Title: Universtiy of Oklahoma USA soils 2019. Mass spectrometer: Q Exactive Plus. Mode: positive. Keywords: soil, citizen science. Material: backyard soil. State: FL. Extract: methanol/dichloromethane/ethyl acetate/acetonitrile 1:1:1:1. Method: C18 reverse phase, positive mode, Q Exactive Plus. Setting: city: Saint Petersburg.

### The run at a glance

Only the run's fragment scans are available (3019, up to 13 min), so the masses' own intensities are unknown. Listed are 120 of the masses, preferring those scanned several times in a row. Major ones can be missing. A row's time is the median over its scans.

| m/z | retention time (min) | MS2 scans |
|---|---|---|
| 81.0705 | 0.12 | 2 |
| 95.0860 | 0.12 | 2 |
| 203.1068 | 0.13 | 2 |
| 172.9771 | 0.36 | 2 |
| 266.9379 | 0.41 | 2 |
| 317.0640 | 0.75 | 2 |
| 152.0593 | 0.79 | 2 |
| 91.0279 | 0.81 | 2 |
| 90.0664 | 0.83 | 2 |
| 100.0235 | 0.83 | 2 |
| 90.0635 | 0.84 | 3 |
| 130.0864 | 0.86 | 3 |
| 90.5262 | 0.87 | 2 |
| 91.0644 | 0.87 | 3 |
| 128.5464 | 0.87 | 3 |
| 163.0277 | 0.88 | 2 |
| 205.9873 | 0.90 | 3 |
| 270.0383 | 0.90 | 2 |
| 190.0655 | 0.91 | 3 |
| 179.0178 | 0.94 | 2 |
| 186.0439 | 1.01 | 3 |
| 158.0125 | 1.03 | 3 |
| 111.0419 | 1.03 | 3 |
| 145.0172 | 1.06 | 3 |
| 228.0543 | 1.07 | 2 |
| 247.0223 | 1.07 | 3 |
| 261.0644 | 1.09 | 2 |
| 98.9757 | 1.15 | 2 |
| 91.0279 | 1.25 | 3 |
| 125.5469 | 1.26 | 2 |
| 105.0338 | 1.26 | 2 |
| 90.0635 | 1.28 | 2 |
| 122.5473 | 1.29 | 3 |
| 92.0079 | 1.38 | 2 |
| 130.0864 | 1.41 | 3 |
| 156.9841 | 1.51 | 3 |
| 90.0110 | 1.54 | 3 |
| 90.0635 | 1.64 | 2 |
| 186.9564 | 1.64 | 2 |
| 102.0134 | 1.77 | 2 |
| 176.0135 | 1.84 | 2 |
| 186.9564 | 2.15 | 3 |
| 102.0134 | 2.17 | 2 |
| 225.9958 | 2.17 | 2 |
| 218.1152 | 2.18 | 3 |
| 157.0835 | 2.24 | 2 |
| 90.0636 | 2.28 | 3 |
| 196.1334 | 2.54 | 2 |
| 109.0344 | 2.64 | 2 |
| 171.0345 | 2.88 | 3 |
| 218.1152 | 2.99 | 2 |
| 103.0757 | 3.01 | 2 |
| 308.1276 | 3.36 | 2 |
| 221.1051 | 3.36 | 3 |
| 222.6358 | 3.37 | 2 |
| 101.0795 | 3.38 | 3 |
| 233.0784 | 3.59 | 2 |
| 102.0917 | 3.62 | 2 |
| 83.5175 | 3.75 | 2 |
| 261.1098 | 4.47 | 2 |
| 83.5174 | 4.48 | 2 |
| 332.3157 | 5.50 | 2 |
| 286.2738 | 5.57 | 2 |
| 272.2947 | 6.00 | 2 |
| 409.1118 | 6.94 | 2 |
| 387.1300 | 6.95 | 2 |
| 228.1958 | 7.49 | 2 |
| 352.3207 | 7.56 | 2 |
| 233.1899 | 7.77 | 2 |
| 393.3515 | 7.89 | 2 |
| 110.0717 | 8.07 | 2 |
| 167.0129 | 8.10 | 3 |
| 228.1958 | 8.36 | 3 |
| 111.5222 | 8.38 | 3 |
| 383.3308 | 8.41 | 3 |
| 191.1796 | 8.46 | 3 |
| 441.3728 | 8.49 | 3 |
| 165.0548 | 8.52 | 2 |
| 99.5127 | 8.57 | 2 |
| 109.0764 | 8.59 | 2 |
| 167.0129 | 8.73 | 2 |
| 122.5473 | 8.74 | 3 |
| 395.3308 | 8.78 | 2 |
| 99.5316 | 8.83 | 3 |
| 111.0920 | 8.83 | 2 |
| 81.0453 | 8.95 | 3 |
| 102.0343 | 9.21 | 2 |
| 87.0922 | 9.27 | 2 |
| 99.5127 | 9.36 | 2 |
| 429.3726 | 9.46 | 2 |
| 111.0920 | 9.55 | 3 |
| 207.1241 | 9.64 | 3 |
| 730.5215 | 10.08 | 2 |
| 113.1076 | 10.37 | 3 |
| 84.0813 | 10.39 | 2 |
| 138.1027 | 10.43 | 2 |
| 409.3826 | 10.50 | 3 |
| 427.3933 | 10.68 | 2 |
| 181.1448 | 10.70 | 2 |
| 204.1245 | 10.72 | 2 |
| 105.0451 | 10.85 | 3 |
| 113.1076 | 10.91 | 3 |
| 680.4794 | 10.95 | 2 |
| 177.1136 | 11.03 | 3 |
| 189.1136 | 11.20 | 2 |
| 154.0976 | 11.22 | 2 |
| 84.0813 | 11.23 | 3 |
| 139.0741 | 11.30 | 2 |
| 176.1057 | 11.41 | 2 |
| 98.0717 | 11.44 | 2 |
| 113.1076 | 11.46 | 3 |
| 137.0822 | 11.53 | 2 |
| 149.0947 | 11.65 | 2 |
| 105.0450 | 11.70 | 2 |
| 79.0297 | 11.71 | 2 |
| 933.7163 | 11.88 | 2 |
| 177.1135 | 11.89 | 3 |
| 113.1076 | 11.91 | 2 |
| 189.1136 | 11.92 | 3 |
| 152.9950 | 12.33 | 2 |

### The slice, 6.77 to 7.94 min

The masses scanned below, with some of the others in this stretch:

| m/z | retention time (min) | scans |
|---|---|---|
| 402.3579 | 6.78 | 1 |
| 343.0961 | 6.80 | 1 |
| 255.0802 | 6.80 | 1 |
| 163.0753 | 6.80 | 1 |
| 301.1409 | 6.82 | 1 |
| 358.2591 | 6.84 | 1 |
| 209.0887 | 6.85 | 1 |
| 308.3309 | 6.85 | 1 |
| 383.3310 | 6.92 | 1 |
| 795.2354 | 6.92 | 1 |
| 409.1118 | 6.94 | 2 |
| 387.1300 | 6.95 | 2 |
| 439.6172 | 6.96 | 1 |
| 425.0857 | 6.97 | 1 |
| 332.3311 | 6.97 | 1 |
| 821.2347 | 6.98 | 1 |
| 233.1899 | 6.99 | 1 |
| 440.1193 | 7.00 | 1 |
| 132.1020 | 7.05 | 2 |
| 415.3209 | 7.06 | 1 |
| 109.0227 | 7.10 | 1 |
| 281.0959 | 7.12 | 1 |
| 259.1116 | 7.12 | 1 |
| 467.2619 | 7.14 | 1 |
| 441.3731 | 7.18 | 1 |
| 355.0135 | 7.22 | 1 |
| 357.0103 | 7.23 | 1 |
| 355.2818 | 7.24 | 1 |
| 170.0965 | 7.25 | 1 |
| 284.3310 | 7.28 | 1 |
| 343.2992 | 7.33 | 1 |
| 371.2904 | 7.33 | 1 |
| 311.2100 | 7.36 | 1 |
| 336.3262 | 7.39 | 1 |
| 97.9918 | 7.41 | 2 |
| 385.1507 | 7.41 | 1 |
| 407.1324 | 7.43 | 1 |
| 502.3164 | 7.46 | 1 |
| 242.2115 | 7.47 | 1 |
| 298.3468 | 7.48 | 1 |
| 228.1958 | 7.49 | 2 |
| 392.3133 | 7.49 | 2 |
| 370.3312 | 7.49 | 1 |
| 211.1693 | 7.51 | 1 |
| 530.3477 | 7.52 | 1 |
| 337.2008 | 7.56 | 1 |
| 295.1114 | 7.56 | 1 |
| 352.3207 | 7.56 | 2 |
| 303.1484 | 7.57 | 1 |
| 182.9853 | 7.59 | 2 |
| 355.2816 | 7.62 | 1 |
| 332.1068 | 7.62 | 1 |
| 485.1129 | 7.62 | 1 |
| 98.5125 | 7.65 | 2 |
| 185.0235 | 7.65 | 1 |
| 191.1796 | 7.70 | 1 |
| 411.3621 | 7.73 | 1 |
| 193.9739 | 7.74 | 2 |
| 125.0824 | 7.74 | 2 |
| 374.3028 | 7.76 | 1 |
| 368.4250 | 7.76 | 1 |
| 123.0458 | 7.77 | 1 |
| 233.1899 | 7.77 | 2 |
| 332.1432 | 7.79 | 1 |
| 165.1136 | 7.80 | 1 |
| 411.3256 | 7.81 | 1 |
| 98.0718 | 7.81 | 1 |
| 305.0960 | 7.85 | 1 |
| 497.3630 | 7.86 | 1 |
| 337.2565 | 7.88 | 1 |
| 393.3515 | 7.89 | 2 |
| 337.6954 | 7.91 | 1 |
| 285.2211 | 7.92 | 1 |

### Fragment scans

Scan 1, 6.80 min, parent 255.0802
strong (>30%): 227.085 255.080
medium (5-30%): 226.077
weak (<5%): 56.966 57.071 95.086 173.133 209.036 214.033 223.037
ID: Precursor loses CO to 227.085. Formula candidates: C19H11O+, score 0.91. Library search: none.

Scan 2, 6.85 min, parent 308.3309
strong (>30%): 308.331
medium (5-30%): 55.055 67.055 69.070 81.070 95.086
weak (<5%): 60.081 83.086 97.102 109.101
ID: Ion C21H42N+, likely [M+H]+ of C21H41N; structure open.
Fragment ions:
55.055 C4H7+
60.081 C3H10N+
67.055 C5H7+
69.070 C5H9+
81.070 C6H9+
83.086 C6H11+
95.086 C7H11+
97.102 C7H13+
109.101 C8H13+
308.331 precursor
Structure candidates for C21H41N [M+H]+, most likely first:
2-methyl-6-[(E)-pentadec-6-enyl]piperidine, CCCCCCCCC=CCCCCCC1CCCC(C)N1 (17%)
N-methylicosa-11,14-dien-1-amine, CCCCCC=CCC=CCCCCCCCCCCNC (6%)
henicosa-9,20-dien-1-amine, C=CCCCCCCCCCC=CCCCCCCCCN (4%)
none of these (73%)

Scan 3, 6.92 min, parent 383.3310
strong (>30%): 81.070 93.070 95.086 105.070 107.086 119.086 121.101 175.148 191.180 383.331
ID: Ion formula C27H43O+; adduct and structure open.
Fragment ions:
81.070 C6H9+
93.070 C7H9+
95.086 C7H11+
105.070 C8H9+
107.086 C8H11+
119.086 C9H11+
121.101 C9H13+
175.148 C13H19+
191.180 C14H23+
383.331 precursor

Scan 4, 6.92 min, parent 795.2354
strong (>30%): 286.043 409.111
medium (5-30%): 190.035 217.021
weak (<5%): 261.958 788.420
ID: [2M+Na]+ of C18H18N4O6; a weak lead is COc1ccc(N=NC(C(C)=O)C(=O)Nc2ccccc2OC)c([N+](=O)[O-])c1 or something close to it. Another ion of the same compound would help confirm this.
Fragment ions:
190.035 C6H8NO6+

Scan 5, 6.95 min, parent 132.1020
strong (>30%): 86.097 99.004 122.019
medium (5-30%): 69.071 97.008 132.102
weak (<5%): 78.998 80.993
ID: Ion C6H14NO2+, likely [M+H]+ of C6H13NO2; structure open. Class: Carboxylic acids and derivatives.
Fragment ions:
69.071 C5H9+ (loss of CH5NO2)
86.097 C5H12N+ (loss of CH2O2)
132.102 precursor
Structure candidates for C6H13NO2 [M+H]+, most likely first:
Leucine, CC(C)CC(N)C(=O)O (30%)
Isoleucine, CCC(C)C(N)C(=O)O (13%)
Norleucine, CCCCC(N)C(=O)O (3%)
none of these (54%)

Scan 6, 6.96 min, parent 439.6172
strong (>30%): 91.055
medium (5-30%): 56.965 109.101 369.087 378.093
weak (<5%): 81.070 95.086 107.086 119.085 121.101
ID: By mass alone: 109.101 C8H13+, 91.055 C7H7+. Often a marker: 91.055 (benzyl or tropylium); isomers are possible. Formula: undetermined. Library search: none.

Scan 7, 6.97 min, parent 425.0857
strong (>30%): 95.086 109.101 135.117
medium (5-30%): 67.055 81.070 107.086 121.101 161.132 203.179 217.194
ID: Elutes with scan 4, and together they fit one molecule, C18H18N4O6, as [2M+Na]+ there and [M+K]+ here. From this scan alone: By mass alone: 161.132 C12H17+, 135.117 C10H15+, 121.101 C9H13+, 109.101 C8H13+, 107.086 C8H11+, 95.086 C7H11+, 81.070 C6H9+, 67.055 C5H7+. Formula candidates: C22H22BrN2O2+, score 0.33; C20H23Cl2N2O2S+, score 0.16. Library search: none.

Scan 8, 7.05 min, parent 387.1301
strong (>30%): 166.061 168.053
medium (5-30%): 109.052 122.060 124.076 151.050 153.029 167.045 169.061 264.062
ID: Comes out with scan 4, and the two masses fit one molecule, C18H18N4O6, as [2M+Na]+ there and [M+H]+ here. [M+H]+ of C18H18N4O6; a weak lead is COc1ccc(N=NC(C(C)=O)C(=O)Nc2ccccc2OC)c([N+](=O)[O-])c1 or something close to it.
Fragment ions:
109.052 C6H7NO+•
122.060 C7H8NO+
124.076 C7H10NO+
151.050 C7H7N2O2+
153.029 C6H5N2O3+
166.061 C7H8N3O2+
167.045 C7H7N2O3+
168.053 C7H8N2O3+•
169.061 C7H9N2O3+
264.062 C11H10N3O5+
Structure candidates for C18H18N4O6 [M+H]+, most likely first:
COc1ccc(N=NC(C(C)=O)C(=O)Nc2ccccc2OC)c([N+](=O)[O-])c1 (33%)
COc1cc([N+](=O)[O-])ccc1N=NC(C(C)=O)C(=O)Nc1ccccc1OC (23%)
none of these (44%)

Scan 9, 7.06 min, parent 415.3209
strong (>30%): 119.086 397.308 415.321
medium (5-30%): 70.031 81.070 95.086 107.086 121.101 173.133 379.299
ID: Ion formula C27H43O3+; adduct and structure open.
Fragment ions:
81.070 C6H9+
95.086 C7H11+
107.086 C8H11+
119.086 C9H11+
121.101 C9H13+
173.133 C13H17+
379.299 C27H39O+ (loss of 2 H2O)
415.321 precursor

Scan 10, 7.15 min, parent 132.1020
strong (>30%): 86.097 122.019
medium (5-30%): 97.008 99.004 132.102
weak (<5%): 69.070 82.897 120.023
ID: Ion C6H14NO2+, likely [M+H]+ of C6H13NO2; structure open. Class: Carboxylic acids and derivatives.
Fragment ions:
86.097 C5H12N+ (loss of CH2O2)
132.102 precursor
Structure candidates for C6H13NO2 [M+H]+, most likely first:
Leucine, CC(C)CC(N)C(=O)O (30%)
Isoleucine, CCC(C)C(N)C(=O)O (13%)
Norleucine, CCCCC(N)C(=O)O (3%)
none of these (54%)

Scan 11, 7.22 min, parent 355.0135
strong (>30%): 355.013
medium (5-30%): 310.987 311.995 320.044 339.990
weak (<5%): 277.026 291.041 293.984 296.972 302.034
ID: Ion C16H13Cl2O5+, likely [M+H]+ of C16H12Cl2O5; structure open. Class: Benzopyrans.
Fragment ions:
277.026 C14H10ClO4+ (loss of C2H3ClO)
293.984 C14H8Cl2O3+•
296.972 C13H7Cl2O4+ (loss of C3H6O)
310.987 C14H9Cl2O4+ (loss of C2H4O)
311.995 C14H10Cl2O4+•
320.044 C16H13ClO5+•
339.990 C15H10Cl2O5+•
355.013 precursor
Structure candidates for C16H12Cl2O5 [M+H]+, most likely first:
2,5-dichloro-8-hydroxy-3,6-dimethoxy-1-methylxanthen-9-one, COc1cc2oc3c(Cl)c(OC)cc(O)c3c(=O)c2c(C)c1Cl (15%)
COc1cc(C)c2c(=O)c3c(O)cc(OC)c(Cl)c3oc2c1Cl (4%)
2,5-Dichlorolichexanthone, COc1cc2oc3c(Cl)c(OC)cc(C)c3c(=O)c2c(O)c1Cl (4%)
none of these (77%)

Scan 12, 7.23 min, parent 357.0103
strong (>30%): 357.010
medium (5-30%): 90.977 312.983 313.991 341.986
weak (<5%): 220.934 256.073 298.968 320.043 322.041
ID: Tentative composition C16H13Cl2O5+. The selected precursor is its M+2 isotope peak.

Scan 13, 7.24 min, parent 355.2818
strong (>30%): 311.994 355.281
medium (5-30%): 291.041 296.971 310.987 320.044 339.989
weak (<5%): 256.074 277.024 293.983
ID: Tentative composition C19H40NaO4+. Another ion of the same compound would help confirm this.

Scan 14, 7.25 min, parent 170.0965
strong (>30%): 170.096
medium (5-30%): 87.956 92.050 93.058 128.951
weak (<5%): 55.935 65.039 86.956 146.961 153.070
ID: Ion formula C12H12N+; adduct and structure open. Class: Benzene and substituted derivatives.
Fragment ions:
65.039 C5H5+
92.050 C6H6N+ (loss of C6H6)
93.058 C6H7N+•
153.070 C12H9+ (loss of NH3)
170.096 precursor

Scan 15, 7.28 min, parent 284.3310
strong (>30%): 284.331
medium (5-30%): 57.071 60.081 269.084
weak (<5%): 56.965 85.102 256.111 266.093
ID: Ion C19H42N+, likely [M]+ of C19H42N; structure open. Class: Organonitrogen compounds.
Fragment ions:
57.071 C4H9+
60.081 C3H10N+
85.102 C6H13+
284.331 precursor
Structure candidates for C19H42N [M]+, most likely first:
cetrimonium, CCCCCCCCCCCCCCCC[N+](C)(C)C (17%)
none of these (83%)

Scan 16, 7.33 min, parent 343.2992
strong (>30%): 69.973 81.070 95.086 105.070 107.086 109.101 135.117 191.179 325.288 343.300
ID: Ion formula C24H39O+; adduct and structure open. Class: Steroids and steroid derivatives.
Fragment ions:
81.070 C6H9+
95.086 C7H11+
105.070 C8H9+
107.086 C8H11+
109.101 C8H13+
135.117 C10H15+
191.179 C14H23+
325.288 C24H37+ (loss of H2O)
343.300 precursor

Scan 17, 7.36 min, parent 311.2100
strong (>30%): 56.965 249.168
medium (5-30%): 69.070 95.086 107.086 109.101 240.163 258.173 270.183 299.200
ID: By mass alone: 109.101 C8H13+, 107.086 C8H11+, 95.086 C7H11+, 69.070 C5H9+. Formula: undetermined. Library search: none.

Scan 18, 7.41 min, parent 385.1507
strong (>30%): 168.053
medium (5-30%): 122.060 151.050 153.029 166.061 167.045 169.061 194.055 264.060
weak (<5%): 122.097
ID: Tentative composition C19H21N4O5+.
Fragment ions:
122.060 C7H8NO+
151.050 C7H7N2O2+
153.029 C6H5N2O3+
166.061 C7H8N3O2+
167.045 C7H7N2O3+
168.053 C7H8N2O3+•
169.061 C7H9N2O3+
194.055 C8H8N3O3+

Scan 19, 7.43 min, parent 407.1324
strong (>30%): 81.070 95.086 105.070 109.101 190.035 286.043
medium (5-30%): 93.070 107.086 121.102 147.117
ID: Formula candidates: C14H24N4O8P+, score 0.65. If right, neutral C14H23N4O8P, [M+H]+. Under C14H24N4O8P+: fragment formulas: 286.043 C6H13N3O8P+, 147.117 C11H15+, 121.102 C9H13+, 109.101 C8H13+, 107.086 C8H11+, 105.070 C8H9+, 95.086 C7H11+, 93.070 C7H9+, 81.070 C6H9+. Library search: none.

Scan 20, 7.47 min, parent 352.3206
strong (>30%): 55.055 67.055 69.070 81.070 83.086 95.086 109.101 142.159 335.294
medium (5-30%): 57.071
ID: Ion formula C22H42NO2+; adduct and structure open.
Fragment ions:
55.055 C4H7+
57.071 C4H9+
67.055 C5H7+
69.070 C5H9+
81.070 C6H9+
83.086 C6H11+
95.086 C7H11+
109.101 C8H13+
335.294 C22H39O2+ (loss of NH3)

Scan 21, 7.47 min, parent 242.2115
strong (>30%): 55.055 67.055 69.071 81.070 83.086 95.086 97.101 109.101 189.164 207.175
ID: Ion formula C14H28NO2+; adduct and structure open.
Fragment ions:
55.055 C4H7+
67.055 C5H7+
69.071 C5H9+
81.070 C6H9+
83.086 C6H11+
95.086 C7H11+
97.101 C7H13+
109.101 C8H13+
189.164 C14H21+ (loss of 2 H2O + NH3)
207.175 C14H23O+ (loss of H2O + NH3)

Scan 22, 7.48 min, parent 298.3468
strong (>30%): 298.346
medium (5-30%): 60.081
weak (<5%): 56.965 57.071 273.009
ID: Ion formula C20H44N+; adduct and structure open. Class: Organonitrogen compounds.
Fragment ions:
57.071 C4H9+
60.081 C3H10N+
298.346 precursor

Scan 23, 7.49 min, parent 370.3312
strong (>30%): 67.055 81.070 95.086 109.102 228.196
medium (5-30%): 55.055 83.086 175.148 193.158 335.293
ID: Ion C22H44NO3+, likely [M+H]+ of C22H43NO3; structure open.
Fragment ions:
55.055 C4H7+
67.055 C5H7+
81.070 C6H9+
83.086 C6H11+
95.086 C7H11+
109.102 C8H13+
175.148 C13H19+
193.158 C13H21O+
228.196 C13H26NO2+

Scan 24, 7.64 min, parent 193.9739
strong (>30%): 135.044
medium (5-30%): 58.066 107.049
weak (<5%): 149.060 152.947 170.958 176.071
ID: Formula: undetermined. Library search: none.

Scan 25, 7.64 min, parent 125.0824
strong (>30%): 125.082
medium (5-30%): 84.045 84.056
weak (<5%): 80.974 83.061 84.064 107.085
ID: By mass alone: 84.056 C3H6N3+, 84.045 C4H6NO+, 83.061 C4H7N2+. Often a marker: 84.045 (glutamate or glutamine fragment); isomers are possible. Formula: undetermined. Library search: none.

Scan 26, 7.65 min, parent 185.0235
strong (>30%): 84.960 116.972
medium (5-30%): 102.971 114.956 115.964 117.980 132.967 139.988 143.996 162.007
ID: Reads as inorganic or metal-containing ion.

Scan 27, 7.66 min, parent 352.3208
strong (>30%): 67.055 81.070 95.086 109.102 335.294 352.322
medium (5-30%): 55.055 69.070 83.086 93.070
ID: Elutes with scan 23, and together they fit one molecule, C22H43NO3, as [M+H]+ there and [M+H-H2O]+ here. The ion is then C22H42NO2+.
Fragment ions:
55.055 C4H7+
67.055 C5H7+
69.070 C5H9+
81.070 C6H9+
83.086 C6H11+
93.070 C7H9+
95.086 C7H11+
109.102 C8H13+
335.294 C22H39O2+ (loss of NH3)
352.322 precursor

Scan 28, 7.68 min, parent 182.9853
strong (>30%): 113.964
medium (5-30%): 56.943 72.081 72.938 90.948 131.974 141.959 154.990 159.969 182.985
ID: Reads as inorganic or metal-containing ion.

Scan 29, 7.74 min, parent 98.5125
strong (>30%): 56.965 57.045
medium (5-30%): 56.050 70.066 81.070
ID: Formula: undetermined. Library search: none.

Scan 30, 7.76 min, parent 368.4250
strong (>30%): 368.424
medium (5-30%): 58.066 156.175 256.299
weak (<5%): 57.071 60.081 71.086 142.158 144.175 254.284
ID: Ion formula C25H54N+; adduct and structure open.
Fragment ions:
57.071 C4H9+
58.066 C3H8N+
60.081 C3H10N+
71.086 C5H11+
144.175 C9H22N+
156.175 C10H22N+
254.284 C17H36N+
256.299 C17H38N+
368.424 precursor

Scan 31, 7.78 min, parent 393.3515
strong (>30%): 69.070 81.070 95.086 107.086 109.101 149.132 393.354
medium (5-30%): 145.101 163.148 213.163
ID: Tentative composition C29H45+.
Fragment ions:
69.070 C5H9+
81.070 C6H9+
95.086 C7H11+
107.086 C8H11+
109.101 C8H13+
145.101 C11H13+
149.132 C11H17+
163.148 C12H19+
213.163 C16H21+
393.354 precursor

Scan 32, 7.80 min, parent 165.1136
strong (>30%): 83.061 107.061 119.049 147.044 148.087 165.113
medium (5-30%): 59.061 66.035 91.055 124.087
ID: Tentative composition C8H13N4+.
Fragment ions:
59.061 C2H7N2+
66.035 C4H4N+ (loss of C4H9N3)
83.061 C4H7N2+ (loss of C4H6N2)
107.061 C6H7N2+ (loss of C2H6N2)
124.087 C6H10N3+ (loss of C2H3N)
148.087 C8H10N3+ (loss of NH3)
165.113 precursor

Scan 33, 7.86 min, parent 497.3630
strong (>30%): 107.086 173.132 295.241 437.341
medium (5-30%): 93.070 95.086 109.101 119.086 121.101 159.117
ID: Ion formula C32H49O4+; adduct and structure open.
Fragment ions:
93.070 C7H9+
95.086 C7H11+
107.086 C8H11+
109.101 C8H13+
119.086 C9H11+
121.101 C9H13+
159.117 C12H15+
173.132 C13H17+
295.241 C22H31+
437.341 C30H45O2+ (loss of C2H4O2)

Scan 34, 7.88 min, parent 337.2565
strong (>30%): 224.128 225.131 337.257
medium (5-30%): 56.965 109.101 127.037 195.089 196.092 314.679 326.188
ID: By mass alone: 109.101 C8H13+. Formula: undetermined. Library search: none.

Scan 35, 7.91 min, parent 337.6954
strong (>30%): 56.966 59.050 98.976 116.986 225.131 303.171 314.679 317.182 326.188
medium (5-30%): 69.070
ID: By mass alone: 69.070 C5H9+, 59.050 C3H7O+. Formula: undetermined. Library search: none.

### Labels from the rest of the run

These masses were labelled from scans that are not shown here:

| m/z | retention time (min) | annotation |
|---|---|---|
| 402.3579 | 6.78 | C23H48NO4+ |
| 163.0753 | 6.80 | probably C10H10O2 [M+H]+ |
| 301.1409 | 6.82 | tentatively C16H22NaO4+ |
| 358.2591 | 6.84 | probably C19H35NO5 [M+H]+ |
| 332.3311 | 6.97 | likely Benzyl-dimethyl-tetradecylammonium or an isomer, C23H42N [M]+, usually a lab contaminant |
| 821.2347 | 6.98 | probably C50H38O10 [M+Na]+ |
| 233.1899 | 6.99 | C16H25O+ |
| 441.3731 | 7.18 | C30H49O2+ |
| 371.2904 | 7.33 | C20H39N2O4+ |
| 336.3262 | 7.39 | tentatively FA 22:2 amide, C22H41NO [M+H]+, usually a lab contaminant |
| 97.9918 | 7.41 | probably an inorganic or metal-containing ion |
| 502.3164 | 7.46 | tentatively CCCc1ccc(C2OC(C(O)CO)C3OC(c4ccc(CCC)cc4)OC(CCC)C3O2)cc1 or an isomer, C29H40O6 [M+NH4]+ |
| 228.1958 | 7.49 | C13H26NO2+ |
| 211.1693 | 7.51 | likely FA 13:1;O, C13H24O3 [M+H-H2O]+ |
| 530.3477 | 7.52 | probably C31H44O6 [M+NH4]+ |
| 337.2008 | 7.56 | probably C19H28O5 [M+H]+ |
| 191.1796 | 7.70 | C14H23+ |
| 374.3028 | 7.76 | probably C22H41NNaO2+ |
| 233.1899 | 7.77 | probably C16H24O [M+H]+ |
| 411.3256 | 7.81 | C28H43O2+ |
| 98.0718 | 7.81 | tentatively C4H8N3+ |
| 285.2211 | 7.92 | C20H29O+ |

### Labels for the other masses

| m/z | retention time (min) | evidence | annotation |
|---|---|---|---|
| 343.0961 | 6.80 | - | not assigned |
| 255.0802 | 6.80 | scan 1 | not assigned |
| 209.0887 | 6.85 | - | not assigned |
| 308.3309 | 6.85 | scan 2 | probably C21H41N [M+H]+ |
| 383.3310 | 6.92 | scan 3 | C27H43O+ |
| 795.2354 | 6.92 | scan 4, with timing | probably [2M+Na]+ of the molecule that gives 387.1300 (C18H18N4O6), usually a lab contaminant |
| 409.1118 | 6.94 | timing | probably [M+Na]+ of the molecule that gives 387.1300 (C18H18N4O6), usually a lab contaminant |
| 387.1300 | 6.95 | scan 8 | tentatively COc1ccc(N=NC(C(C)=O)C(=O)Nc2ccccc2OC)c([N+](=O)[O-])c1 or an isomer, C18H18N4O6 [M+H]+, usually a lab contaminant |
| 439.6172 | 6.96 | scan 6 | not assigned |
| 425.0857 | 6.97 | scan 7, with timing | probably [M+K]+ of the molecule that gives 387.1300 (C18H18N4O6), usually a lab contaminant |
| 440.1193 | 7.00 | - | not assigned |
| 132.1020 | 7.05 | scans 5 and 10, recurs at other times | probably C6H13NO2 [M+H]+ (perhaps background, or a peak's tail) |
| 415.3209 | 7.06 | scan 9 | C27H43O3+ |
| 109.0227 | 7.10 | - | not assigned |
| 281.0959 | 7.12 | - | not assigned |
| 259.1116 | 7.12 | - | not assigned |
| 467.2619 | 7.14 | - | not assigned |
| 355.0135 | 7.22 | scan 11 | probably C16H12Cl2O5 [M+H]+ |
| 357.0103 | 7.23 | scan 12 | perhaps an isotope peak of C16H13Cl2O5+ |
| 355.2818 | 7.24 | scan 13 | tentatively C19H40NaO4+ |
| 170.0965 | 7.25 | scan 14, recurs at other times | C12H12N+ (perhaps background, or a peak's tail) |
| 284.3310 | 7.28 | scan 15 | probably C19H42N [M]+ |
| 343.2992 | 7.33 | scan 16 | C24H39O+ |
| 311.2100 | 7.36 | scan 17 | not assigned |
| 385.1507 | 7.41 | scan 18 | tentatively C19H21N4O5+ |
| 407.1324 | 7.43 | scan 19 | not assigned |
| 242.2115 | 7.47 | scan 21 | C14H28NO2+ |
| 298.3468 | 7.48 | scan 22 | C20H44N+ |
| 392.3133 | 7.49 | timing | probably [M+Na]+ of the molecule that gives 370.3312 (C22H43NO3) |
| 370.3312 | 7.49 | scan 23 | probably C22H43NO3 [M+H]+ |
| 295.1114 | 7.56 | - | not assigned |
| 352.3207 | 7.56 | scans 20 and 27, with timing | probably [M+H-H2O]+ of the molecule that gives 370.3312 (C22H43NO3) |
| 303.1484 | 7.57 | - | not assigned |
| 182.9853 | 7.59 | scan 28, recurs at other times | probably an inorganic or metal-containing ion (perhaps background, or a peak's tail) |
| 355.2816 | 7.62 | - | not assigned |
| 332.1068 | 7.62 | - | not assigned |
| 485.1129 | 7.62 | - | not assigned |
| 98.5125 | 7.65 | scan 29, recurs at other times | not assigned (perhaps background, or a peak's tail) |
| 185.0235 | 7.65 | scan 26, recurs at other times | probably an inorganic or metal-containing ion (perhaps background, or a peak's tail) |
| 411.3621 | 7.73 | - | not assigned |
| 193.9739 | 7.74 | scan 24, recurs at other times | not assigned (perhaps background, or a peak's tail) |
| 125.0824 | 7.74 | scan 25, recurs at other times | not assigned (perhaps background, or a peak's tail) |
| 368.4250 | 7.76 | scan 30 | C25H54N+ |
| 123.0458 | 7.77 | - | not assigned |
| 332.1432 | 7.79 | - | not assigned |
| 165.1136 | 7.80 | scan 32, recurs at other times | tentatively C8H13N4+ (perhaps background, or a peak's tail) |
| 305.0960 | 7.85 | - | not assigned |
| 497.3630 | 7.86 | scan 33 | C32H49O4+ |
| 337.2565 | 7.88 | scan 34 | not assigned |
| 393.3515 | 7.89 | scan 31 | tentatively C29H45+ |
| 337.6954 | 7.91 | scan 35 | not assigned |

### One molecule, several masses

- At 6.95 min, 4 masses probably come from one molecule, tentatively COc1ccc(N=NC(C(C)=O)C(=O)Nc2ccccc2OC)c([N+](=O)[O-])c1 or an isomer (C18H18N4O6), usually a lab contaminant: 387.1300 [M+H]+, 409.1118 [M+Na]+, 425.0857 [M+K]+ and 795.2354 [2M+Na]+.
- At 7.49 min, 3 masses probably come from one molecule, C22H43NO3: 370.3312 [M+H]+, 392.3133 [M+Na]+ and 352.3207 [M+H-H2O]+.